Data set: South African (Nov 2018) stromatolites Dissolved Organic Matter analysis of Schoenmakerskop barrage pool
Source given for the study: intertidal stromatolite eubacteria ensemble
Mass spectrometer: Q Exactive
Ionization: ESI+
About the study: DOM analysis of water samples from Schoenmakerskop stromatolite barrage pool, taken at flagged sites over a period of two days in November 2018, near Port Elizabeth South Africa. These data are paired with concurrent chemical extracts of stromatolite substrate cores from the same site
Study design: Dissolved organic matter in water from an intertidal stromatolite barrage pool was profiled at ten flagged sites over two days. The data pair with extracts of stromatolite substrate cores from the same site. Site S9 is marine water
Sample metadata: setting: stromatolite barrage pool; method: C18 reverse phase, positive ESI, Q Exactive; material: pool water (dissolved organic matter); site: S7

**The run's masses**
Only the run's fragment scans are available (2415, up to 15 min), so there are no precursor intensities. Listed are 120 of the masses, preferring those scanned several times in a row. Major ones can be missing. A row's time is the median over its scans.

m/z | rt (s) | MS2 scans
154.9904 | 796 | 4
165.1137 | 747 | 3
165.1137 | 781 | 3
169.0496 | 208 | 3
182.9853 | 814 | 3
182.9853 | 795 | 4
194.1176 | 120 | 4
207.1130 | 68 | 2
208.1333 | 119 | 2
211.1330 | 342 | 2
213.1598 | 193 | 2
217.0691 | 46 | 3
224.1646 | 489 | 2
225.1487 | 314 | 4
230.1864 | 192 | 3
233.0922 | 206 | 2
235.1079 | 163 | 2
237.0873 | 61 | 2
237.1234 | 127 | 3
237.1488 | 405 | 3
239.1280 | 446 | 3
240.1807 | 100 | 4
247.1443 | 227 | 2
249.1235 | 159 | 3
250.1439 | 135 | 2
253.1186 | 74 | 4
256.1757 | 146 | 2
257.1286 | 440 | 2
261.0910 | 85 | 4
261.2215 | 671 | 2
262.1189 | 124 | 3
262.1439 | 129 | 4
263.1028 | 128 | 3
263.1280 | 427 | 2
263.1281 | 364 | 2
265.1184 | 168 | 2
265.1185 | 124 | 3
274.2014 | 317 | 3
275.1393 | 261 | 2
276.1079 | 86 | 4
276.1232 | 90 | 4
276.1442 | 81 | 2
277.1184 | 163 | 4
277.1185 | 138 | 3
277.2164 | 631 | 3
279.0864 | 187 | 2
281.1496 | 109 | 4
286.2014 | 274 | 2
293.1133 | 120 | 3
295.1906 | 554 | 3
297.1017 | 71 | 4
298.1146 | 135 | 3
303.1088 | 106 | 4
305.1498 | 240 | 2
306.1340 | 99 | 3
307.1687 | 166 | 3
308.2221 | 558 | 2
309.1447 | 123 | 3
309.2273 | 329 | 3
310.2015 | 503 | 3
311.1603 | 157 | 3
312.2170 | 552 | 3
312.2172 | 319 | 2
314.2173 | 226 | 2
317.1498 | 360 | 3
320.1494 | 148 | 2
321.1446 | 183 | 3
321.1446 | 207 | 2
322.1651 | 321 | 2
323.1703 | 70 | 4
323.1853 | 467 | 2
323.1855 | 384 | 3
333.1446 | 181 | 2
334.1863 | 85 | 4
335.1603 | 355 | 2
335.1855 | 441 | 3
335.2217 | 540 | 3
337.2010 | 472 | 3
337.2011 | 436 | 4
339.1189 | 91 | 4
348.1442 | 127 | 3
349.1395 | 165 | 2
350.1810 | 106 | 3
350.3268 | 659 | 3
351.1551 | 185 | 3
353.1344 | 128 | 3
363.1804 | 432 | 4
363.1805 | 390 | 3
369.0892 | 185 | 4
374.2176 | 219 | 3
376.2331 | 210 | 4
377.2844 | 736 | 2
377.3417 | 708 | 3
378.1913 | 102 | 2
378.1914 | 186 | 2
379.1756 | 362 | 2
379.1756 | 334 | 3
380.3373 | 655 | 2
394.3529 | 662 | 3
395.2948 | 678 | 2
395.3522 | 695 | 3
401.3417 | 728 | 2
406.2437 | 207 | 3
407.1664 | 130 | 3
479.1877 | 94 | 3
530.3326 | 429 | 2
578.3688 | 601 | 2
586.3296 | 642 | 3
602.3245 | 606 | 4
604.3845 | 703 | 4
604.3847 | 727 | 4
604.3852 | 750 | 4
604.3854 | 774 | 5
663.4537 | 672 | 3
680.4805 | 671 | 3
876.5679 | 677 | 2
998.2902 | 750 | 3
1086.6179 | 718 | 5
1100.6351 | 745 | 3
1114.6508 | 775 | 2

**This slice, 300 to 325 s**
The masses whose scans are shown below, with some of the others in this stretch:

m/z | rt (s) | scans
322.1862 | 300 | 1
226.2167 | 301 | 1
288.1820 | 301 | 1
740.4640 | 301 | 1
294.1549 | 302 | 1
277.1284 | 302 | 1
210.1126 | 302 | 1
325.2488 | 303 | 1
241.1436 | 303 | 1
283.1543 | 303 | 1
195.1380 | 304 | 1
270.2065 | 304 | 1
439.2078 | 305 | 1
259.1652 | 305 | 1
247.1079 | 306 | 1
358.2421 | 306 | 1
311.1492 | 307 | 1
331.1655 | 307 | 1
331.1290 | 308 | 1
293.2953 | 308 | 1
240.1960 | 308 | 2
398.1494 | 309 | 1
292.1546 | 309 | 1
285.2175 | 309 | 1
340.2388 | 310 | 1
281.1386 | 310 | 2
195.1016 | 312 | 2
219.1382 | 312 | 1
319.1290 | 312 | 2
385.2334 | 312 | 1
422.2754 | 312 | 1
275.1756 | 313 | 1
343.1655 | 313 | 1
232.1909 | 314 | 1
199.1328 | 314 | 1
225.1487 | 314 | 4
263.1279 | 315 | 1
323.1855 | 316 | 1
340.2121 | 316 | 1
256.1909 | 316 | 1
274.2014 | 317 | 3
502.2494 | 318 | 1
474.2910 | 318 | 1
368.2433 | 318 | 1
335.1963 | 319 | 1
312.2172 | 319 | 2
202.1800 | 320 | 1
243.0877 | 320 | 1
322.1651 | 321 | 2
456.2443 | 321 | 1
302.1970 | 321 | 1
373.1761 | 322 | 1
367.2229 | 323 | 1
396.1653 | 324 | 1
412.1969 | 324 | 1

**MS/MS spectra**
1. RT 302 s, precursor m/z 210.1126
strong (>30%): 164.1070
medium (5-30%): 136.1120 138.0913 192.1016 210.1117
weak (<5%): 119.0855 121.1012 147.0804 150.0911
Ion C11H16NO3+, likely [M+H]+ of C11H15NO3; structure open.
Fragment ions: 136.1120 C9H14N+ loss of C2H2O3; 138.0913 C8H12NO+ loss of C3H4O2; 164.1070 C10H14NO+ loss of CH2O2; 192.1016 C11H14NO2+ loss of H2O; 210.1117 C11H16NO3+ precursor

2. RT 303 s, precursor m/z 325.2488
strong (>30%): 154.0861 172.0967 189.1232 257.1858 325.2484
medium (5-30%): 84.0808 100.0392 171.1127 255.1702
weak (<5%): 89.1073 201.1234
Ion C18H33N2O3+, likely [M+H]+ of C18H32N2O3; structure open.
Fragment ions: 84.0808 C5H10N+; 89.1073 C4H13N2+; 100.0392 C4H6NO2+; 154.0861 C8H12NO2+; 171.1127 C8H15N2O2+; 172.0967 C8H14NO3+; 189.1232 C8H17N2O3+; 255.1702 C13H23N2O3+ loss of C5H10; 257.1858 C13H25N2O3+ loss of C5H8; 325.2484 C18H33N2O3+ precursor

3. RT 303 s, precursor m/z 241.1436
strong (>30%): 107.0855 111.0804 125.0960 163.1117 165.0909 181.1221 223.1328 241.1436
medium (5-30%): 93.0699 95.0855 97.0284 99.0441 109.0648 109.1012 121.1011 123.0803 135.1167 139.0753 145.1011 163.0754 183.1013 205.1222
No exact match. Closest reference: 2-((1S)-1-Hydroxypentyl)-4-methoxy-2,3-dihydropyran-6-one, CCCCC(O)C1CC(OC)=CC(=O)O1 ([M+H]+ 215.1278), shifted by +26.0157 (+C2H2). Formula C13H20O4, [M+H]+. Treat the relationship as a lead only.
Fragment ions: 93.0699 C7H9+; 95.0855 C7H11+; 107.0855 C8H11+; 109.0648 C7H9O+; 109.1012 C8H13+; 111.0804 C7H11O+; 125.0960 C8H13O+; 135.1167 C10H15+; 139.0753 C8H11O2+; 163.0754 C10H11O2+; 163.1117 C11H15O+ loss of C2H6O3; 165.0909 C10H13O2+ loss of C3H8O2; 181.1221 C11H17O2+ loss of C2H4O2; 183.1013 C10H15O3+ loss of C3H6O; 205.1222 C13H17O2+ loss of 2 H2O; 223.1328 C13H19O3+ loss of H2O; 241.1436 C13H21O4+ precursor

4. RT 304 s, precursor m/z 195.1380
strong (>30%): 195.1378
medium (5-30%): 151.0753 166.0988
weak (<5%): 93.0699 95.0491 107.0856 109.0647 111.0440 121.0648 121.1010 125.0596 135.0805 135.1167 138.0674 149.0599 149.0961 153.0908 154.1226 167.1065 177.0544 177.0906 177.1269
The ion is C12H19O2+.
Fragment ions: 93.0699 C7H9+; 95.0491 C6H7O+; 107.0856 C8H11+ loss of C4H8O2; 109.0647 C7H9O+ loss of C5H10O; 111.0440 C6H7O2+ loss of C6H12; 121.0648 C8H9O+ loss of C4H10O; 125.0596 C7H9O2+ loss of C5H10; 135.1167 C10H15+ loss of C2H4O2; 138.0674 C8H10O2+•; 149.0961 C10H13O+ loss of C2H6O; 151.0753 C9H11O2+ loss of C3H8; 153.0908 C9H13O2+ loss of C3H6; 166.0988 C10H14O2+•; 167.1065 C10H15O2+ loss of C2H4; 177.1269 C12H17O+ loss of H2O; 195.1378 C12H19O2+ precursor

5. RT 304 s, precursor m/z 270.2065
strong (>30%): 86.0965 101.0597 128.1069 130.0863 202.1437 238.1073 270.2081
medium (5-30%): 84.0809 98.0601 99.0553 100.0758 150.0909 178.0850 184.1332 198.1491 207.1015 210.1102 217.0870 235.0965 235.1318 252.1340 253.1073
Ion C15H28NO3+, likely [M+H]+ of C15H27NO3; structure open.
Fragment ions: 84.0809 C5H10N+; 86.0965 C5H12N+; 98.0601 C5H8NO+; 100.0758 C5H10NO+; 101.0597 C5H9O2+; 128.1069 C7H14NO+; 130.0863 C6H12NO2+; 184.1332 C10H18NO2+ loss of C5H10O; 198.1491 C11H20NO2+ loss of C4H8O; 202.1437 C10H20NO3+ loss of C5H8; 270.2081 C15H28NO3+ precursor

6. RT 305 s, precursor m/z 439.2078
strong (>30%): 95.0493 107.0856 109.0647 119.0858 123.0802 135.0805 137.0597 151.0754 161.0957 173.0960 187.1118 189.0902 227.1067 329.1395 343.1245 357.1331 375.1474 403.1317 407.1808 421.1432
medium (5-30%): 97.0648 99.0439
Ion formula probably C21H31N2O8+. Another ion of the same compound would help confirm this.
Fragment ions: 95.0493 C6H7O+; 97.0648 C6H9O+; 99.0439 C5H7O2+; 107.0856 C8H11+; 109.0647 C7H9O+; 119.0858 C9H11+; 137.0597 C8H9O2+; 151.0754 C9H11O2+; 161.0957 C11H13O+; 173.0960 C12H13O+; 187.1118 C13H15O+; 189.0902 C12H13O2+; 227.1067 C15H15O2+; 357.1331 C20H21O6+; 407.1808 C20H27N2O7+ loss of CH4O

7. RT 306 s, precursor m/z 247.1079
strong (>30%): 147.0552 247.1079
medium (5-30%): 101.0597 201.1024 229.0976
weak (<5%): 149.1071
Ion C13H15N2O3+, likely [M+H]+ of C13H14N2O3; structure open.
Ranked candidates for C13H14N2O3 [M+H]+: 6% 5-(4-oxoquinazolin-3-yl)pentanoic acid, O=C(O)CCCCn1cnc2ccccc2c1=O; 4% 2,2-dimethyl-3-(4-oxoquinazolin-3-yl)propanoic acid, CC(C)(Cn1cnc2ccccc2c1=O)C(=O)O; 90% other
Fragment ions: 101.0597 C5H9O2+; 147.0552 C8H7N2O+; 201.1024 C12H13N2O+ loss of CH2O2; 229.0976 C13H13N2O2+ loss of H2O; 247.1079 C13H15N2O3+ precursor

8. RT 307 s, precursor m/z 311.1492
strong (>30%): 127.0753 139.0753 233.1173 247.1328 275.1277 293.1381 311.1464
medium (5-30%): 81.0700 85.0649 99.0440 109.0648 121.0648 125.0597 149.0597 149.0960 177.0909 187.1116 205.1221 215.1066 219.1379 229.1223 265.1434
Ion C16H23O6+, likely [M+H]+ of C16H22O6; structure open.
Fragment ions: 81.0700 C6H9+; 85.0649 C5H9O+; 99.0440 C5H7O2+; 109.0648 C7H9O+; 121.0648 C8H9O+; 125.0597 C7H9O2+; 127.0753 C7H11O2+; 139.0753 C8H11O2+; 149.0597 C9H9O2+; 149.0960 C10H13O+; 177.0909 C11H13O2+; 187.1116 C13H15O+; 205.1221 C13H17O2+; 215.1066 C14H15O2+; 219.1379 C14H19O2+ loss of C2H4O4; 229.1223 C15H17O2+; 233.1173 C14H17O3+ loss of C2H6O3; 247.1328 C15H19O3+ loss of CH2O2 + H2O; 265.1434 C15H21O4+ loss of CH2O2; 275.1277 C16H19O4+ loss of 2 H2O; 293.1381 C16H21O5+ loss of H2O; 311.1464 C16H23O6+ precursor

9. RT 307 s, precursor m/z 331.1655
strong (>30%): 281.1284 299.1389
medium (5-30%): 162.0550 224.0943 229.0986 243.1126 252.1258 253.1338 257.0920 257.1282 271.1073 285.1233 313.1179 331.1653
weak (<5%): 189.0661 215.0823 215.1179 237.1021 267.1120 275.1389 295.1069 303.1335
Ion C18H23N2O4+, likely [M+H]+ of C18H22N2O4; structure open.
Fragment ions: 162.0550 C9H8NO2+; 189.0661 C10H9N2O2+; 215.0823 C12H11N2O2+; 237.1021 C15H13N2O+; 243.1126 C14H15N2O2+ loss of C4H8O2; 253.1338 C16H17N2O+ loss of C2H6O3; 257.0920 C14H13N2O3+ loss of C4H10O; 257.1282 C15H17N2O2+ loss of C3H6O2; 271.1073 C15H15N2O3+ loss of C3H8O; 275.1389 C15H19N2O3+ loss of C3H4O; 281.1284 C17H17N2O2+; 285.1233 C16H17N2O3+ loss of C2H6O; 299.1389 C17H19N2O3+ loss of CH4O; 303.1335 C16H19N2O4+ loss of C2H4; 331.1653 C18H23N2O4+ precursor

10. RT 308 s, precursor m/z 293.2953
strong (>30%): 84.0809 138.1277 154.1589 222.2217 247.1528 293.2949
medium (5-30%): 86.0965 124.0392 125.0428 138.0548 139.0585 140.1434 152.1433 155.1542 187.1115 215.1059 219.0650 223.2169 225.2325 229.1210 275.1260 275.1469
The ion is C19H37N2+.
Fragment ions: 84.0809 C5H10N+; 86.0965 C5H12N+; 138.1277 C9H16N+; 140.1434 C9H18N+; 152.1433 C10H18N+; 154.1589 C10H20N+; 155.1542 C9H19N2+; 222.2217 C15H28N+ loss of C4H9N; 223.2169 C14H27N2+ loss of C5H10; 225.2325 C14H29N2+ loss of C5H8; 293.2949 C19H37N2+ precursor

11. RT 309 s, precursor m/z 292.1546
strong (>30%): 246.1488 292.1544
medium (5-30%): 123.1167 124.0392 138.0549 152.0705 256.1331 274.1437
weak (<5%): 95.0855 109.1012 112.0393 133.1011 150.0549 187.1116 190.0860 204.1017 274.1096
Ion C16H22NO4+, likely [M+H]+ of C16H21NO4; structure open.
Fragment ions: 123.1167 C9H15+; 124.0392 C6H6NO2+; 138.0549 C7H8NO2+; 152.0705 C8H10NO2+; 246.1488 C15H20NO2+ loss of CH2O2; 256.1331 C16H18NO2+ loss of 2 H2O; 274.1437 C16H20NO3+ loss of H2O; 292.1544 C16H22NO4+ precursor

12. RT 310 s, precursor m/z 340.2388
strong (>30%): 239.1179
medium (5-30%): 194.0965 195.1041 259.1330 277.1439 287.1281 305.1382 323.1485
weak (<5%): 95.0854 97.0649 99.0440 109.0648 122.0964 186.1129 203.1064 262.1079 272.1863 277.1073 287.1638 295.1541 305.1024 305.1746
[M+H]+ of C21H29N3O: disopyramide, CC(C)N(CCC(C(N)=O)(c1ccccc1)c1ccccn1)C(C)C, or an isomer much like it.
Ranked candidates for C21H29N3O [M+H]+: 49% disopyramide, CC(C)N(CCC(C(N)=O)(c1ccccc1)c1ccccn1)C(C)C; 51% other
Fragment ions: 194.0965 C14H12N+; 195.1041 C14H13N+•; 239.1179 C15H15N2O+

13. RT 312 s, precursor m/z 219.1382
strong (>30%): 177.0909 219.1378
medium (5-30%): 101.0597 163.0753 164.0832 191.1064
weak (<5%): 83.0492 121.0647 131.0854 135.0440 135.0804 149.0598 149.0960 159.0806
The ion is C14H19O2+.
Ranked candidates for C14H18O2 [M+H]+: 6% 2,2,7,7-tetramethyl-3,6-dihydrofuro[3,2-g][1]benzofuran, CC1(C)Cc2ccc3c(c2O1)OC(C)(C)C3; 5% 3,8-dimethyl-2,3,4,7,8,9-hexahydropyrano[2,3-g]chromene, CC1COc2cc3c(cc2C1)OCC(C)C3; 4% 2,2-dimethyl-7-(2-methylprop-2-enoxy)-3H-1-benzofuran, C=C(C)COc1cccc2c1OC(C)(C)C2; 85% other
Fragment ions: 101.0597 C5H9O2+; 121.0647 C8H9O+ loss of C6H10O; 149.0960 C10H13O+ loss of C4H6O; 163.0753 C10H11O2+ loss of C4H8; 164.0832 C10H12O2+•; 177.0909 C11H13O2+ loss of C3H6; 191.1064 C12H15O2+ loss of C2H4; 219.1378 C14H19O2+ precursor

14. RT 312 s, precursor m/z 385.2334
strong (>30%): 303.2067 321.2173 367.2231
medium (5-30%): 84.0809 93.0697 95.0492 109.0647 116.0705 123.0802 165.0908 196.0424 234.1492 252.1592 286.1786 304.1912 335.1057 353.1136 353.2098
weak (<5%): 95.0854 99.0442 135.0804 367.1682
Ion C19H33N2O6+, likely [M+H]+ of C19H32N2O6; structure open.
Fragment ions: 84.0809 C5H10N+; 93.0697 C7H9+; 95.0492 C6H7O+; 95.0854 C7H11+; 99.0442 C5H7O2+; 109.0647 C7H9O+; 116.0705 C5H10NO2+; 165.0908 C10H13O2+; 234.1492 C14H20NO2+; 252.1592 C14H22NO3+; 303.2067 C18H27N2O2+; 304.1912 C18H26NO3+; 321.2173 C18H29N2O3+ loss of CH2O2 + H2O; 367.2231 C19H31N2O5+ loss of H2O

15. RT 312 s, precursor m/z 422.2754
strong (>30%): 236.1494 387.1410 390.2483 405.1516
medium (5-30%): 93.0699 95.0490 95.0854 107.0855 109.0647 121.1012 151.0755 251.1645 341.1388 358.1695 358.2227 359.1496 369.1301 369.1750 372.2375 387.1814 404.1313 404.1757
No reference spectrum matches. Formula: undetermined. Neutral losses: CH4O to 390.2483. Low-mass fragments fit 151.0755 C9H11O2+, 109.0647 C7H9O+, 107.0855 C8H11+, 95.0854 C7H11+, 95.0490 C6H7O+, 93.0699 C7H9+.

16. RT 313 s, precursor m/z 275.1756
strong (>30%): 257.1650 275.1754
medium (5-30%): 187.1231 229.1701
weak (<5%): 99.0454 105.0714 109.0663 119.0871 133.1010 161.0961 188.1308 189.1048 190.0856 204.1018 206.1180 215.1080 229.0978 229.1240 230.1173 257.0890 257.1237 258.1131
Ion C16H23N2O2+, likely [M+H]+ of C16H22N2O2; structure open.
Ranked candidates for C16H22N2O2 [M+H]+: 30% CC(C)(Cc1nc2ccc(C(C)(C)C)cc2[nH]1)C(=O)O; 3% CC(C)c1ccc2c(c1)nc(CC(C)(C)C(=O)O)n2C; 67% other
Fragment ions: 187.1231 C12H15N2+ loss of C4H8O2; 229.1701 C15H21N2+ loss of CH2O2; 257.1650 C16H21N2O+ loss of H2O; 275.1754 C16H23N2O2+ precursor

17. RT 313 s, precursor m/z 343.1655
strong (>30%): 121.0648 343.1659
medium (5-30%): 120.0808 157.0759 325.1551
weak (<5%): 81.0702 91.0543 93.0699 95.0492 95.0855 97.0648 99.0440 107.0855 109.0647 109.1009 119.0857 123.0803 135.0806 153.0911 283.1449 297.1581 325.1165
Ion C19H23N2O4+, likely [M+H]+ of C19H22N2O4; structure open.
Fragment ions: 120.0808 C8H10N+; 121.0648 C8H9O+; 157.0759 C10H9N2+; 325.1551 C19H21N2O3+ loss of H2O; 343.1659 C19H23N2O4+ precursor

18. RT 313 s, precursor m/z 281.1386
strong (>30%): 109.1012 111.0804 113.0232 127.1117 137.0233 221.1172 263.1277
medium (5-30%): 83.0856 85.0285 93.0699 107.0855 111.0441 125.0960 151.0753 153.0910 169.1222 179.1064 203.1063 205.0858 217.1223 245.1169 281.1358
Ion C15H21O5+, likely [M+H]+ of C15H20O5; structure open.
Fragment ions: 83.0856 C6H11+; 85.0285 C4H5O2+; 93.0699 C7H9+; 107.0855 C8H11+; 109.1012 C8H13+; 111.0441 C6H7O2+; 111.0804 C7H11O+; 113.0232 C5H5O3+; 125.0960 C8H13O+; 127.1117 C8H15O+; 137.0233 C7H5O3+; 151.0753 C9H11O2+; 153.0910 C9H13O2+; 169.1222 C10H17O2+; 179.1064 C11H15O2+; 203.1063 C13H15O2+ loss of C2H6O3; 205.0858 C12H13O3+ loss of C3H8O2; 217.1223 C14H17O2+ loss of CH2O2 + H2O; 221.1172 C13H17O3+ loss of C2H4O2; 245.1169 C15H17O3+ loss of 2 H2O; 263.1277 C15H19O4+ loss of H2O; 281.1358 C15H21O5+ precursor

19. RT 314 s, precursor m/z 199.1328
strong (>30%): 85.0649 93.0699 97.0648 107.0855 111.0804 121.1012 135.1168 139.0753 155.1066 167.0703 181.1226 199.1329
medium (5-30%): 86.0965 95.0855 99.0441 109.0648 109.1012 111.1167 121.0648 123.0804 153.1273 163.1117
The ion is best explained as C11H19O3+.
Fragment ions: 85.0649 C5H9O+; 93.0699 C7H9+; 95.0855 C7H11+; 97.0648 C6H9O+; 99.0441 C5H7O2+; 107.0855 C8H11+ loss of C3H8O3; 109.0648 C7H9O+ loss of C4H10O2; 109.1012 C8H13+ loss of C3H6O3; 111.0804 C7H11O+ loss of C4H8O2; 111.1167 C8H15+ loss of C3H4O3; 121.0648 C8H9O+; 135.1168 C10H15+ loss of CH2O2 + H2O; 139.0753 C8H11O2+ loss of C3H8O; 153.1273 C10H17O+ loss of CH2O2; 155.1066 C9H15O2+ loss of C2H4O; 163.1117 C11H15O+ loss of 2 H2O; 181.1226 C11H17O2+ loss of H2O; 199.1329 C11H19O3+ precursor

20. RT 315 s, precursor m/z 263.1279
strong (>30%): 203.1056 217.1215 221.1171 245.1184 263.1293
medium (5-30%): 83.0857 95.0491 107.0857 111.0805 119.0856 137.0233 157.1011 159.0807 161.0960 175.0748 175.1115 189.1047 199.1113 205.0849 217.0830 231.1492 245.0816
Appears at about the same time as scan 18, and together they fit one molecule, C15H20O5, as [M+H]+ there and [M+H-H2O]+ here. The ion is then C15H19O4+.
Fragment ions: 83.0857 C6H11+; 95.0491 C6H7O+; 107.0857 C8H11+; 111.0805 C7H11O+; 119.0856 C9H11+; 137.0233 C7H5O3+; 157.1011 C12H13+; 159.0807 C11H11O+; 161.0960 C11H13O+; 175.0748 C11H11O2+ loss of C4H8O2; 175.1115 C12H15O+ loss of C3H4O3; 199.1113 C14H15O+ loss of CH2O2 + H2O; 205.0849 C12H13O3+ loss of C3H6O; 217.1215 C14H17O2+ loss of CH2O2; 221.1171 C13H17O3+ loss of C2H2O; 263.1293 C15H19O4+ precursor

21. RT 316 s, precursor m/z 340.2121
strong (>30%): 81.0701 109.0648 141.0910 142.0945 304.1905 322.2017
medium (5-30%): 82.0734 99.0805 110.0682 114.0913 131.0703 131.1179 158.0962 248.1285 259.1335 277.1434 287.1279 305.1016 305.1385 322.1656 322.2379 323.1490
Ion formula probably C18H30NO5+.
Fragment ions: 81.0701 C6H9+; 99.0805 C6H11O+; 109.0648 C7H9O+; 114.0913 C6H12NO+; 131.0703 C6H11O3+; 141.0910 C8H13O2+; 158.0962 C11H12N+; 259.1335 C16H19O3+; 277.1434 C16H21O4+; 304.1905 C18H26NO3+ loss of 2 H2O; 322.2017 C18H28NO4+ loss of H2O

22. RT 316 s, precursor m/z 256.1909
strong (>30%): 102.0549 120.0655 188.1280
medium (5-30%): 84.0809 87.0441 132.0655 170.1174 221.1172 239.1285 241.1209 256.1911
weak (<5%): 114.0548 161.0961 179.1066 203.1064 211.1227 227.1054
The ion is C14H26NO3+.
Fragment ions: 84.0809 C5H10N+; 87.0441 C4H7O2+; 102.0549 C4H8NO2+; 120.0655 C4H10NO3+; 132.0655 C5H10NO3+; 161.0961 C11H13O+; 170.1174 C9H16NO2+ loss of C5H10O; 188.1280 C9H18NO3+ loss of C5H8; 256.1911 C14H26NO3+ precursor

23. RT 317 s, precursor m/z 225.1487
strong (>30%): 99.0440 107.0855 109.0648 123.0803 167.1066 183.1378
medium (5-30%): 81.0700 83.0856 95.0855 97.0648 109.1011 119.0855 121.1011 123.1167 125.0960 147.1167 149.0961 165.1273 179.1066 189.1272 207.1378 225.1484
The ion is C13H21O3+.
Fragment ions: 81.0700 C6H9+; 83.0856 C6H11+; 95.0855 C7H11+; 97.0648 C6H9O+; 99.0440 C5H7O2+; 107.0855 C8H11+; 109.0648 C7H9O+; 109.1011 C8H13+; 119.0855 C9H11+; 123.1167 C9H15+; 125.0960 C8H13O+; 147.1167 C11H15+ loss of C2H6O3; 149.0961 C10H13O+ loss of C3H8O2; 165.1273 C11H17O+ loss of C2H4O2; 167.1066 C10H15O2+ loss of C3H6O; 179.1066 C11H15O2+ loss of C2H6O; 183.1378 C11H19O2+ loss of C2H2O; 189.1272 C13H17O+ loss of 2 H2O; 207.1378 C13H19O2+ loss of H2O; 225.1484 C13H21O3+ precursor

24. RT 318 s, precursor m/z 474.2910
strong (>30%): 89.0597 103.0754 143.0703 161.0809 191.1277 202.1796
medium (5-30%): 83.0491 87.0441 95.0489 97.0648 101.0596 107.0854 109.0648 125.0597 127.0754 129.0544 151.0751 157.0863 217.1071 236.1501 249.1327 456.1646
The ion is C20H44NO11+.
Fragment ions: 83.0491 C5H7O+; 87.0441 C4H7O2+; 89.0597 C4H9O2+; 95.0489 C6H7O+; 97.0648 C6H9O+; 101.0596 C5H9O2+; 103.0754 C5H11O2+; 107.0854 C8H11+; 109.0648 C7H9O+; 125.0597 C7H9O2+; 127.0754 C7H11O2+; 129.0544 C6H9O3+; 143.0703 C7H11O3+; 151.0751 C9H11O2+; 157.0863 C8H13O3+; 161.0809 C7H13O4+; 191.1277 C9H19O4+; 202.1796 C11H24NO2+; 217.1071 C10H17O5+; 236.1501 C10H22NO5+; 249.1327 C11H21O6+

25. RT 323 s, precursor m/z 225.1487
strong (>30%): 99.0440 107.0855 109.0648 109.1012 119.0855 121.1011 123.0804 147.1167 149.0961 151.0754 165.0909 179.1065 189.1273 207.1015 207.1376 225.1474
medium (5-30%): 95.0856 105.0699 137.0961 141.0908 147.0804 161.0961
The ion is C13H21O3+.
Fragment ions: 95.0856 C7H11+; 99.0440 C5H7O2+; 105.0699 C8H9+; 107.0855 C8H11+; 109.0648 C7H9O+; 109.1012 C8H13+; 119.0855 C9H11+; 137.0961 C9H13O+ loss of C4H8O2; 141.0908 C8H13O2+ loss of C5H8O; 147.0804 C10H11O+; 147.1167 C11H15+ loss of C2H6O3; 149.0961 C10H13O+ loss of C3H8O2; 151.0754 C9H11O2+ loss of C4H10O; 161.0961 C11H13O+; 165.0909 C10H13O2+ loss of C3H8O; 179.1065 C11H15O2+ loss of C2H6O; 189.1273 C13H17O+ loss of 2 H2O; 207.1376 C13H19O2+ loss of H2O; 225.1474 C13H21O3+ precursor

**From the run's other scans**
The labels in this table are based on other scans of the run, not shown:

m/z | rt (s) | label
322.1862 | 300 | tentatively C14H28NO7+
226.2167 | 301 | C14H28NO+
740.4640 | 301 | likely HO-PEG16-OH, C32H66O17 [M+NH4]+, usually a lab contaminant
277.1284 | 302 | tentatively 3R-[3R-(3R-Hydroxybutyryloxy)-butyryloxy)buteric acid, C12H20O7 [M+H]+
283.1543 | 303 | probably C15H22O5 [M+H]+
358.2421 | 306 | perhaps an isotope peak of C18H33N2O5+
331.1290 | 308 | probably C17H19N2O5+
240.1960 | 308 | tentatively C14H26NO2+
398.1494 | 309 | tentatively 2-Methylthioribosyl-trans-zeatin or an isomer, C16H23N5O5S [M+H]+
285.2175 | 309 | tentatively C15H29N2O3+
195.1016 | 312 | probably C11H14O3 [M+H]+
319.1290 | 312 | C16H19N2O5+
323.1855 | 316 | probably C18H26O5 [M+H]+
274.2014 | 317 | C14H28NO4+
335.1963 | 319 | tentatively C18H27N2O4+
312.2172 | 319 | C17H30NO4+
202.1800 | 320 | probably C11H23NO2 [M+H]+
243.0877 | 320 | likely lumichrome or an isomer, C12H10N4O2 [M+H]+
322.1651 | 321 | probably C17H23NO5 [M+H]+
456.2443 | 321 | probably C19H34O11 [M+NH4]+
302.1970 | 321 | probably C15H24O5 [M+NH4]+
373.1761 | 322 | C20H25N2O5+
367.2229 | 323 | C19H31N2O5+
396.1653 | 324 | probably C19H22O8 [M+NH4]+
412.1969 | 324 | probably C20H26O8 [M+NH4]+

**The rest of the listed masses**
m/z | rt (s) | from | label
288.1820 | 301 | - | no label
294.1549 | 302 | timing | probably [M+NH4]+ of the molecule that gives 277.1284 (C12H20O7)
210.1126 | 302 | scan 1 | probably C11H15NO3 [M+H]+
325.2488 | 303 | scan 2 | probably C18H32N2O3 [M+H]+
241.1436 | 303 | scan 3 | probably C13H20O4 [M+H]+
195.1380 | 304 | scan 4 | C12H19O2+
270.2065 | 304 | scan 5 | probably C15H27NO3 [M+H]+
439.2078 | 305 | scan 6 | tentatively C21H31N2O8+
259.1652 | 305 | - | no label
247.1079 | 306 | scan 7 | probably C13H14N2O3 [M+H]+
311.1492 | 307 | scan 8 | probably C16H22O6 [M+H]+
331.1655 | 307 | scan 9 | probably C18H22N2O4 [M+H]+
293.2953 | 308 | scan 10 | C19H37N2+
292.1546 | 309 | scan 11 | probably C16H21NO4 [M+H]+
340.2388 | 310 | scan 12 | disopyramide or an isomer, C21H29N3O [M+H]+
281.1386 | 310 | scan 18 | probably C15H20O5 [M+H]+
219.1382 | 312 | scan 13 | C14H19O2+
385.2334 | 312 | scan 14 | probably C19H32N2O6 [M+H]+
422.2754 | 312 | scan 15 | no label
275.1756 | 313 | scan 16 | probably C16H22N2O2 [M+H]+
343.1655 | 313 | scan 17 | probably C19H22N2O4 [M+H]+
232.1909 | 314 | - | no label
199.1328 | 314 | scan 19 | C11H19O3+
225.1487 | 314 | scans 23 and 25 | C13H21O3+
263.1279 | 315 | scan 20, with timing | probably [M+H-H2O]+ of the molecule that gives 281.1386 (C15H20O5)
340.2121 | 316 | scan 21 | tentatively C18H30NO5+
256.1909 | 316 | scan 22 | C14H26NO3+
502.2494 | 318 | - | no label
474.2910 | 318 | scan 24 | C20H44NO11+
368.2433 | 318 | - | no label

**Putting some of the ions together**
- At 302 s, 2 masses probably come from one molecule, tentatively 3R-[3R-(3R-Hydroxybutyryloxy)-butyryloxy)buteric acid (C12H20O7): 277.1284 [M+H]+ and 294.1549 [M+NH4]+.
- At 310 s, 2 masses probably come from one molecule, C15H20O5: 281.1386 [M+H]+ and 263.1279 [M+H-H2O]+.